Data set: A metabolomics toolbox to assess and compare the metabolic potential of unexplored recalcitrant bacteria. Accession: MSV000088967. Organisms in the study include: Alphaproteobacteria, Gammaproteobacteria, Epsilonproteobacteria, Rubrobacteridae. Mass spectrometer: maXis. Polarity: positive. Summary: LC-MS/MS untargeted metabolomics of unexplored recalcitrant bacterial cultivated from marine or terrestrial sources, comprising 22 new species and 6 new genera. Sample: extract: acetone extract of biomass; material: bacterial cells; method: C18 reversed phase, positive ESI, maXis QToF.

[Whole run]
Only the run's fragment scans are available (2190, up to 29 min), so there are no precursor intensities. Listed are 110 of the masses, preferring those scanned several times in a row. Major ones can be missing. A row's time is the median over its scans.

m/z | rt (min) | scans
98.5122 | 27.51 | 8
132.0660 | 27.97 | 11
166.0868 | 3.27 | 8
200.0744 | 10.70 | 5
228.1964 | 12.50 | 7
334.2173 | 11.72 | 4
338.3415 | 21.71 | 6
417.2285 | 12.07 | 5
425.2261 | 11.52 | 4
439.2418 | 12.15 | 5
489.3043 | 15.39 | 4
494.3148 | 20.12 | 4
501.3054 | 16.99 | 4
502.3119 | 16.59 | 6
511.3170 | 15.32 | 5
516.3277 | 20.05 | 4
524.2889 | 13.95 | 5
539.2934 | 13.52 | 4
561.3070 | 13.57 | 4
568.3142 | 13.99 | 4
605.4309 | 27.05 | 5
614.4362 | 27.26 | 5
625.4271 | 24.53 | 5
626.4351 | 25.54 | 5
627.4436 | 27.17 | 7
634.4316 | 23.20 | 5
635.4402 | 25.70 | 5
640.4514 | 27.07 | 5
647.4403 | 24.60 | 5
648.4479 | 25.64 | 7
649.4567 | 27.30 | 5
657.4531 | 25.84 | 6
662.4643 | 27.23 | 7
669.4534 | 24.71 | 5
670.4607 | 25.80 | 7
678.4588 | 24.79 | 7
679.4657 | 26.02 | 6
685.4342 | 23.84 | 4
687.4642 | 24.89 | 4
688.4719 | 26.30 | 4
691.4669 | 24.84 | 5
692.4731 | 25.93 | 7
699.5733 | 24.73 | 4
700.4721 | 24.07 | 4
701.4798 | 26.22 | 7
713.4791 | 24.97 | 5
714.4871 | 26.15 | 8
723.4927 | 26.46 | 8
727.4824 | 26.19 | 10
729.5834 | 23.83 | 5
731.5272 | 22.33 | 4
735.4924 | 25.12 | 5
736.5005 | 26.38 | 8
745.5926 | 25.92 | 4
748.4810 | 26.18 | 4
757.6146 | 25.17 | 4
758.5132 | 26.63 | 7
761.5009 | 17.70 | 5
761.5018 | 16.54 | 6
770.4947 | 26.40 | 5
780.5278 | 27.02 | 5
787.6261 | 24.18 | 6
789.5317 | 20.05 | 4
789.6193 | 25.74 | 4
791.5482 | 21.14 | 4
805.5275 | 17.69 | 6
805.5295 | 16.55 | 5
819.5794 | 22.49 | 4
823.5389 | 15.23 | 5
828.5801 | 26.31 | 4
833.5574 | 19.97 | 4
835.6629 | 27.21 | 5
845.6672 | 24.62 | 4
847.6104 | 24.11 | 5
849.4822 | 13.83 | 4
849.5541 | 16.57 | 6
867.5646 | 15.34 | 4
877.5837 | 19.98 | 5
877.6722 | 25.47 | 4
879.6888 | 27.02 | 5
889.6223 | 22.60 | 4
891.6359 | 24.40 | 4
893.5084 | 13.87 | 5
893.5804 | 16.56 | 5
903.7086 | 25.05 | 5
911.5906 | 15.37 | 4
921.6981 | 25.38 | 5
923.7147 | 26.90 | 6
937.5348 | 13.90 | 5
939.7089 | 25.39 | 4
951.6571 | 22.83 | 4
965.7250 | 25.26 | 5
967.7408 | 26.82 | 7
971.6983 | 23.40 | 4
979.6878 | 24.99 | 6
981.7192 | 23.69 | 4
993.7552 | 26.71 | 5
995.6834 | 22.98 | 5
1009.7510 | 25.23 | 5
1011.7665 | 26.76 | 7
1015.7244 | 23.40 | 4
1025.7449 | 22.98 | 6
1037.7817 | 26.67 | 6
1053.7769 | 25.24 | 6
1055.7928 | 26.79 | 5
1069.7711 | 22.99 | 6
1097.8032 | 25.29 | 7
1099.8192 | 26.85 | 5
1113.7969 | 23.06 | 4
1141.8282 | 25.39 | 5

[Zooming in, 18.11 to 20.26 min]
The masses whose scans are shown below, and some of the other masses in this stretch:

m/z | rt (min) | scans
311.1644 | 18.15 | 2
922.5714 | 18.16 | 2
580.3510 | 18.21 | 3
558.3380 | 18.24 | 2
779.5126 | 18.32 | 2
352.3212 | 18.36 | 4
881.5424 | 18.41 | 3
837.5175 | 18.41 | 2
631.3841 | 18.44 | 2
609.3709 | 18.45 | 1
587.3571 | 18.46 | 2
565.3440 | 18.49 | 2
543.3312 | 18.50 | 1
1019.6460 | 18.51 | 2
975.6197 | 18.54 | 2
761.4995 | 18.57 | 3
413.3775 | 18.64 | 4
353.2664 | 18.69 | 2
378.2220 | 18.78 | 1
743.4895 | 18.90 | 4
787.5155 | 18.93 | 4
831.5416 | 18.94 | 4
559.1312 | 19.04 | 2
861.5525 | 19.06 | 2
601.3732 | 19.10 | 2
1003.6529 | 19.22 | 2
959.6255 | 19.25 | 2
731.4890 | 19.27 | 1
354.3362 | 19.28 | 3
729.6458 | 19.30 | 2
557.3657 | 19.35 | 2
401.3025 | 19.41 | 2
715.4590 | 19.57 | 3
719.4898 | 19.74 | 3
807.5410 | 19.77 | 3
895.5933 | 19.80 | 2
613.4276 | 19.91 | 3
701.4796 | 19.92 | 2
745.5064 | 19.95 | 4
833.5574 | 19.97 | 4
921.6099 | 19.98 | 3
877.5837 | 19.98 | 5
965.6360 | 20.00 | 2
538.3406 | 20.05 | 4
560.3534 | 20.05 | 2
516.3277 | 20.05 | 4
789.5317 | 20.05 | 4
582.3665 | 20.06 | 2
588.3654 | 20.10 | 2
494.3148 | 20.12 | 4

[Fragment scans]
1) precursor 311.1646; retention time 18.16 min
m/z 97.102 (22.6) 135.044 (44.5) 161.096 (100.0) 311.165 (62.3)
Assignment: Likely Avobenzone, COc1ccc(C(=O)CC(=O)c2ccc(C(C)(C)C)cc2)cc1 (C20H22O3, [M+H]+). Class: Linear 1,3-diarylpropanoids.
Peak formulas, by exact mass: m/z 97.102 C7H13+; m/z 135.044 C8H7O2+ methylenedioxybenzyl or methoxybenzoyl; m/z 161.096 C11H13O+ (*C(=O)c1ccc(C(C)(C)C)cc1); m/z 311.165 C20H23O3+ (precursor)
Structure candidates for C20H22O3 [M+H]+, most likely first: Avobenzone, COc1ccc(C(=O)CC(=O)c2ccc(C(C)(C)C)cc2)cc1: 0.88; not listed: 0.12

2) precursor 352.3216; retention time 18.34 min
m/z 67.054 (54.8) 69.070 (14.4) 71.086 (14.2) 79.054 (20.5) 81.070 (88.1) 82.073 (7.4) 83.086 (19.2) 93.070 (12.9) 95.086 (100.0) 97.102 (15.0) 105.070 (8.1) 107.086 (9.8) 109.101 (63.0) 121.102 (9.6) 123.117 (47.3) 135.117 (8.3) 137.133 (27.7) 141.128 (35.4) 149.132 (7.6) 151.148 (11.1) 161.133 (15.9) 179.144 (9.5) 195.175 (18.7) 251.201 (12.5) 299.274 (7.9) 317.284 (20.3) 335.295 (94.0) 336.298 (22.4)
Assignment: Tentatively the lipid FA 22:3 (C22H38O2, [M+NH4]+).
Peak formulas, by exact mass: m/z 67.054 C5H7+; m/z 69.070 C5H9+; m/z 71.086 C5H11+; m/z 79.054 C6H7+; m/z 81.070 C6H9+; m/z 83.086 C6H11+; m/z 93.070 C7H9+; m/z 95.086 C7H11+; m/z 97.102 C7H13+; m/z 105.070 C8H9+; m/z 107.086 C8H11+; m/z 109.101 C8H13+; m/z 121.102 C9H13+; m/z 123.117 C9H15+; m/z 135.117 C10H15+; m/z 137.133 C10H17+; m/z 141.128 C9H17O+; m/z 149.132 C11H17+; m/z 151.148 C11H19+; m/z 161.133 C12H17+; m/z 179.144 C12H19O+; m/z 195.175 C13H23O+; m/z 251.201 C16H27O2+; m/z 299.274 C22H35+ (2 H2O + NH3 lost); m/z 317.284 C22H37O+ (H2O + NH3 lost); m/z 335.295 C22H39O2+ (NH3 lost)

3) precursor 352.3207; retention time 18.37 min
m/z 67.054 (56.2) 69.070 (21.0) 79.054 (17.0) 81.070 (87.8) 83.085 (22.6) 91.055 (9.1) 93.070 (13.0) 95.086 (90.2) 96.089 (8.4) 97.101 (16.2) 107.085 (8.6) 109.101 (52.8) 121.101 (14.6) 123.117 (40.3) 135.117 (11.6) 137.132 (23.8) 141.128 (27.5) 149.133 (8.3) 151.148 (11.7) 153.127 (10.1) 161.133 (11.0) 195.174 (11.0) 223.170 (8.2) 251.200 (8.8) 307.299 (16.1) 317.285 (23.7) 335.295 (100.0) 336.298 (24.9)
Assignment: C22H42NO2+; most likely C22H38O2 as [M+NH4]+. No structure assigned.
Peak formulas, by exact mass: m/z 67.054 C5H7+; m/z 69.070 C5H9+; m/z 79.054 C6H7+; m/z 81.070 C6H9+; m/z 83.085 C6H11+; m/z 91.055 C7H7+; m/z 93.070 C7H9+; m/z 95.086 C7H11+; m/z 97.101 C7H13+; m/z 107.085 C8H11+; m/z 109.101 C8H13+; m/z 121.101 C9H13+; m/z 123.117 C9H15+; m/z 135.117 C10H15+; m/z 137.132 C10H17+; m/z 141.128 C9H17O+; m/z 149.133 C11H17+; m/z 151.148 C11H19+; m/z 153.127 C10H17O+; m/z 161.133 C12H17+; m/z 195.174 C13H23O+; m/z 223.170 C14H23O2+; m/z 251.200 C16H27O2+; m/z 307.299 C21H39O+ (CH3NO lost); m/z 317.285 C22H37O+ (H2O + NH3 lost); m/z 335.295 C22H39O2+ (NH3 lost)

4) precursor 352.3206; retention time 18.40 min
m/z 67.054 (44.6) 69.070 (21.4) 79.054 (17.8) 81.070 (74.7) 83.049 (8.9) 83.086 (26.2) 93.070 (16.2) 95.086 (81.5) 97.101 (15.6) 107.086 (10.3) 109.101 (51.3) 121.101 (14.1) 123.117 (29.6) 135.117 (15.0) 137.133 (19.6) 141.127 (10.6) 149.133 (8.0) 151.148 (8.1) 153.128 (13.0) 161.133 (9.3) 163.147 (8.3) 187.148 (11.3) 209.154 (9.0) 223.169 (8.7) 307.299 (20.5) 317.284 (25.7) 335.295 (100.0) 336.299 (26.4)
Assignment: Tentatively the lipid FA 22:3 (C22H38O2, [M+NH4]+).
Peak formulas, by exact mass: m/z 67.054 C5H7+; m/z 69.070 C5H9+; m/z 79.054 C6H7+; m/z 81.070 C6H9+; m/z 83.049 C5H7O+; m/z 83.086 C6H11+; m/z 93.070 C7H9+; m/z 95.086 C7H11+; m/z 97.101 C7H13+; m/z 107.086 C8H11+; m/z 109.101 C8H13+; m/z 121.101 C9H13+; m/z 123.117 C9H15+; m/z 135.117 C10H15+; m/z 137.133 C10H17+; m/z 141.127 C9H17O+; m/z 149.133 C11H17+; m/z 151.148 C11H19+; m/z 153.128 C10H17O+; m/z 161.133 C12H17+; m/z 187.148 C14H19+; m/z 209.154 C13H21O2+; m/z 223.169 C14H23O2+; m/z 307.299 C21H39O+ (CH3NO lost); m/z 317.284 C22H37O+ (H2O + NH3 lost); m/z 335.295 C22H39O2+ (NH3 lost)

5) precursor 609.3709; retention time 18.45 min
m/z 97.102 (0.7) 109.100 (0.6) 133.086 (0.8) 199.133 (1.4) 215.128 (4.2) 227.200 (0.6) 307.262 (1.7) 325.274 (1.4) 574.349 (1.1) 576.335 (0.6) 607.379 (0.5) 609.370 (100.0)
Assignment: Fragments with one fitting formula: 109.100 C8H13+, 97.102 C7H13+.

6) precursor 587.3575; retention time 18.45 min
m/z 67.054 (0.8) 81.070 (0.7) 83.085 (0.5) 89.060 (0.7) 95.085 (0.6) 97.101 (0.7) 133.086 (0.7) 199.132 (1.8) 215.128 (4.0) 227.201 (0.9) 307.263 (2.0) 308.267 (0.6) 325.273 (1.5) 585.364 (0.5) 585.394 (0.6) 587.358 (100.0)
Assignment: Candidate ion formulas, none certain: C34H51O8+ 0.62. The first would be C34H50O8 as [M+H]+. Under C34H51O8+: peaks explained: 325.273 C20H37O3+, 307.263 C20H35O2+, 227.201 C14H27O2+, 215.128 C11H19O4+, 199.132 C11H19O3+, 97.101 C7H13+, 95.085 C7H11+, 83.085 C6H11+, 81.070 C6H9+, 67.054 C5H7+.

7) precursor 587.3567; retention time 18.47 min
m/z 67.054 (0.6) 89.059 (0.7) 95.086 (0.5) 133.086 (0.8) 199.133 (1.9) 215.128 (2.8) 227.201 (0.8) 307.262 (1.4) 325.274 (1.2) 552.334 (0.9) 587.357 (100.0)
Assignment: Fragments with one fitting formula: 95.086 C7H11+, 89.059 C4H9O2+, 67.054 C5H7+. Often a marker: 89.059 (polyethylene glycol unit); isomers are possible. Candidate ion formulas, none certain: C34H51O8+ 0.31; C32H52NaO8+ 0.26.

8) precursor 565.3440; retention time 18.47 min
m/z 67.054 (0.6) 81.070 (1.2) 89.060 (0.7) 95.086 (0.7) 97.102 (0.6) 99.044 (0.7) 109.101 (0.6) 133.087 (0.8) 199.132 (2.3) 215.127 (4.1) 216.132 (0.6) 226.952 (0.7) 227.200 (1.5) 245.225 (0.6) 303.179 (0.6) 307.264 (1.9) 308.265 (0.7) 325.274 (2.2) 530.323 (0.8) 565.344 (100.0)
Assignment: Fragments with one fitting formula: 133.087 C6H13O3+, 109.101 C8H13+, 97.102 C7H13+, 95.086 C7H11+, 89.060 C4H9O2+, 81.070 C6H9+, 67.054 C5H7+. Often a marker: 133.087 (polyethylene glycol unit), 89.060 (polyethylene glycol unit); isomers are possible.

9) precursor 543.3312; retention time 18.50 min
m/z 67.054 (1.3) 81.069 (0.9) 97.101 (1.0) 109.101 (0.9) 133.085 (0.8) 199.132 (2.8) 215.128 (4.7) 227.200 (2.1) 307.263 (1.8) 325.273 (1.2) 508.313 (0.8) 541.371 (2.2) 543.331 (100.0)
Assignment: Fragments with one fitting formula: 109.101 C8H13+, 97.101 C7H13+, 81.069 C6H9+, 67.054 C5H7+.

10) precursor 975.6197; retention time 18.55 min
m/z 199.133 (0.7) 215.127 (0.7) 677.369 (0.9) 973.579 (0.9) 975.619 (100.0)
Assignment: Tentative composition C56H88NaO12+.
Peak formulas, by exact mass: m/z 199.133 C11H19O3+; m/z 215.127 C11H19O4+; m/z 975.619 C56H88NaO12+ (precursor)

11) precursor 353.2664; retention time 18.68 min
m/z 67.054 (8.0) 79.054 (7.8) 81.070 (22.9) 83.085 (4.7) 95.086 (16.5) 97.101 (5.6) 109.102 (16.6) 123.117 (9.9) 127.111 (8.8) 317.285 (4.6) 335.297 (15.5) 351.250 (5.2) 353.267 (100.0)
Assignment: Fragments with one fitting formula: 123.117 C9H15+, 109.102 C8H13+, 97.101 C7H13+, 95.086 C7H11+, 83.085 C6H11+, 81.070 C6H9+, 79.054 C6H7+, 67.054 C5H7+. Candidate ion formulas, none certain: C19H38NaO4+ 0.13.

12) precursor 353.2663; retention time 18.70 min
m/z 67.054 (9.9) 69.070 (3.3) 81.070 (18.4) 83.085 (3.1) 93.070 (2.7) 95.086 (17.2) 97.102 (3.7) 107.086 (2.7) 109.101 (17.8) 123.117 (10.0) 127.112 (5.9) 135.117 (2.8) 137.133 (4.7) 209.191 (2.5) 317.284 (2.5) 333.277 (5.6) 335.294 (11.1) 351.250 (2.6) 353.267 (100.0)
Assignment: Fragments with one fitting formula: 137.133 C10H17+, 135.117 C10H15+, 123.117 C9H15+, 109.101 C8H13+, 107.086 C8H11+, 97.102 C7H13+, 95.086 C7H11+, 93.070 C7H9+, 83.085 C6H11+, 81.070 C6H9+, 69.070 C5H9+, 67.054 C5H7+. Candidate ion formulas, none certain: C19H38NaO4+ 0.12.

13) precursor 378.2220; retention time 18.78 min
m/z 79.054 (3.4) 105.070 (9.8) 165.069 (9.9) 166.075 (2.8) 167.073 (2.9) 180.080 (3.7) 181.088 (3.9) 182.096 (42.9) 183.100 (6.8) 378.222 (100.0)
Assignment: [M+H]+ of C28H27N; best candidate, uncertain: 4-(1-phenylethyl)-N-[4-(1-phenylethyl)phenyl]aniline, CC(c1ccccc1)c1ccc(Nc2ccc(C(C)c3ccccc3)cc2)cc1.
Peak formulas, by exact mass: m/z 79.054 C6H7+; m/z 105.070 C8H9+; m/z 165.069 C13H9+; m/z 180.080 C13H10N+; m/z 182.096 C13H12N+; m/z 378.222 C28H28N+ (precursor)
Structure candidates for C28H27N [M+H]+, most likely first: 4-(1-phenylethyl)-N-[4-(1-phenylethyl)phenyl]aniline, CC(c1ccccc1)c1ccc(Nc2ccc(C(C)c3ccccc3)cc2)cc1: 0.66; not listed: 0.34

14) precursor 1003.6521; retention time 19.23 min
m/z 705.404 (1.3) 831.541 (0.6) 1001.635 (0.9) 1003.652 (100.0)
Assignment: Tentative composition C55H96NaO12S+.

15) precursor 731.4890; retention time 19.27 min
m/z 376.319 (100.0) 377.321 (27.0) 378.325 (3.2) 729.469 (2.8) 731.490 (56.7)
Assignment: Candidate ion formulas, none certain: C39H72O10P+ 0.11.

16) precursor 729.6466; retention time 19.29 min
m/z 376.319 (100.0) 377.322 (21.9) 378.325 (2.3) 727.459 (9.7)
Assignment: Tentative composition C44H86N2NaO4+. Another ion of the same compound would help confirm this.
Peak formulas, by exact mass: m/z 376.319 C22H43NNaO2+

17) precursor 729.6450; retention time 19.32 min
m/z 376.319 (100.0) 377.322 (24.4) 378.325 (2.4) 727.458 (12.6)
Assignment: Tentative composition C44H86N2NaO4+. Another ion of the same compound would help confirm this.
Peak formulas, by exact mass: m/z 376.319 C22H43NNaO2+

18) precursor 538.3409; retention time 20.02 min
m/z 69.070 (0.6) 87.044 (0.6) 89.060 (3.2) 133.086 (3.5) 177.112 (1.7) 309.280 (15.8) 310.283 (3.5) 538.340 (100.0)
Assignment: Fragments with one fitting formula: 133.086 C6H13O3+, 89.060 C4H9O2+. Often a marker: 133.086 (polyethylene glycol unit), 89.060 (polyethylene glycol unit); isomers are possible.

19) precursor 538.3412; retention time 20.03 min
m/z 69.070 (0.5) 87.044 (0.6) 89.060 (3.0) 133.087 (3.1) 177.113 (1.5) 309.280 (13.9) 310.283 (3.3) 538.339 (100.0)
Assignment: Fragments with one fitting formula: 133.087 C6H13O3+, 89.060 C4H9O2+. Often a marker: 133.087 (polyethylene glycol unit), 89.060 (polyethylene glycol unit); isomers are possible.

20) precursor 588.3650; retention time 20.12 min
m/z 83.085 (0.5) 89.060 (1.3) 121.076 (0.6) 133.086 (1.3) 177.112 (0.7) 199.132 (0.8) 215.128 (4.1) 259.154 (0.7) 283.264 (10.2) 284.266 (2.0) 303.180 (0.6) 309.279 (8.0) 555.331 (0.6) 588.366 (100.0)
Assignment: Fragments with one fitting formula: 133.086 C6H13O3+, 121.076 C7H9N2+, 89.060 C4H9O2+, 83.085 C6H11+. Candidate ion formulas, none certain: C32H50N3O7+ 0.15.

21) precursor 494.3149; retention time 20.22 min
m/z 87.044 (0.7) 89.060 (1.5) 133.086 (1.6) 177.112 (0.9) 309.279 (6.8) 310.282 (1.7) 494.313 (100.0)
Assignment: Fragments with one fitting formula: 89.060 C4H9O2+, 87.044 C4H7O2+. Often a marker: 89.060 (polyethylene glycol unit); isomers are possible.

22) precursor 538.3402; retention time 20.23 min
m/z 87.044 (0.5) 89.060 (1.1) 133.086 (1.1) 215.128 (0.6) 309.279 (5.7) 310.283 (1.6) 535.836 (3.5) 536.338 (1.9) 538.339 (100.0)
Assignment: Fragments with one fitting formula: 89.060 C4H9O2+, 87.044 C4H7O2+. Often a marker: 89.060 (polyethylene glycol unit); isomers are possible.

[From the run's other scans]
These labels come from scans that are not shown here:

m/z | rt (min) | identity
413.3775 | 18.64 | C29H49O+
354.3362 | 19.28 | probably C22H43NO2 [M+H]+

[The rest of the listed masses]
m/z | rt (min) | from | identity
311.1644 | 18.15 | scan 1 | likely Avobenzone, C20H22O3 [M+H]+
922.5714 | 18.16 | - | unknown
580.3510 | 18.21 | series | likely an ethoxylated polymer, in a series with steps of C2H4O
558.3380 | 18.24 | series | likely an ethoxylated polymer, in a series with steps of C2H4O
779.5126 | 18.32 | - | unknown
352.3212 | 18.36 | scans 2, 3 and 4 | tentatively FA 22:3, C22H38O2 [M+NH4]+
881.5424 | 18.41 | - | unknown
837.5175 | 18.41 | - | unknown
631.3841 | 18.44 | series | likely an ethoxylated polymer, in a series with steps of C2H4O
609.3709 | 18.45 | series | likely an ethoxylated polymer, in a series with steps of C2H4O
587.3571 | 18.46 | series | likely an ethoxylated polymer, in a series with steps of C2H4O
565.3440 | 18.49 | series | likely an ethoxylated polymer, in a series with steps of C2H4O
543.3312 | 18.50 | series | likely an ethoxylated polymer, in a series with steps of C2H4O
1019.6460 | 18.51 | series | likely an ethoxylated polymer, in a series with steps of C2H4O
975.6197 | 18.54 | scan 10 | tentatively C56H88NaO12+, in a PEG-type series, so probably a contaminant
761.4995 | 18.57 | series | likely an ethoxylated polymer, in a series with steps of C2H4O
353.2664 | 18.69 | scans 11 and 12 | unknown
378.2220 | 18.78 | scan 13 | tentatively 4-(1-phenylethyl)-N-[4-(1-phenylethyl)phenyl]aniline, C28H27N [M+H]+, usually a lab contaminant
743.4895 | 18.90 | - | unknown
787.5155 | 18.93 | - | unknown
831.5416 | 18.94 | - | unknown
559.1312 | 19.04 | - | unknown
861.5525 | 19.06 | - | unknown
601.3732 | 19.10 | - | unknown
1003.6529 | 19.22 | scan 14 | tentatively C55H96NaO12S+, in a PEG-type series, so probably a contaminant
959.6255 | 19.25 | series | likely an ethoxylated polymer, in a series with steps of C2H4O
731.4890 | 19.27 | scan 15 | unknown
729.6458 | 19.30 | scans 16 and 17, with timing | probably [2M+Na]+ of the molecule that gives 354.3362 (C22H43NO2)
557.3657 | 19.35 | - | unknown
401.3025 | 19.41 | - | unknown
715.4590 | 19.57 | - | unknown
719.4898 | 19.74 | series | likely an ethoxylated polymer, in a series with steps of C2H4O
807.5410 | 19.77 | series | likely an ethoxylated polymer, in a series with steps of C2H4O
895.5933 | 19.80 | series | likely an ethoxylated polymer, in a series with steps of C2H4O
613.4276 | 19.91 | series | likely an ethoxylated polymer, in a series with steps of C2H4O
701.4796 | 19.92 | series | likely an ethoxylated polymer, in a series with steps of C2H4O
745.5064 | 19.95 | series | likely an ethoxylated polymer, in a series with steps of C2H4O
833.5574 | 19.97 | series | likely an ethoxylated polymer, in a series with steps of C2H4O
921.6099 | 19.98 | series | likely an ethoxylated polymer, in a series with steps of C2H4O
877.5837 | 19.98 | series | likely an ethoxylated polymer, in a series with steps of C2H4O
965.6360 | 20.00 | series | likely an ethoxylated polymer, in a series with steps of C2H4O
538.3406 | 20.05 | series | likely an ethoxylated polymer, in a series with steps of C2H4O
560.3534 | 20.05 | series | likely an ethoxylated polymer, in a series with steps of C2H4O
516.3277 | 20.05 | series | likely an ethoxylated polymer, in a series with steps of C2H4O
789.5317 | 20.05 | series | likely an ethoxylated polymer, in a series with steps of C2H4O
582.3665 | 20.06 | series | likely an ethoxylated polymer, in a series with steps of C2H4O
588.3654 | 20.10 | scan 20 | unknown
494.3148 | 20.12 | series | likely an ethoxylated polymer, in a series with steps of C2H4O

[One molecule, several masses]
- At 19.28 min, 2 masses probably come from one molecule, C22H43NO2: 354.3362 [M+H]+ and 729.6458 [2M+Na]+.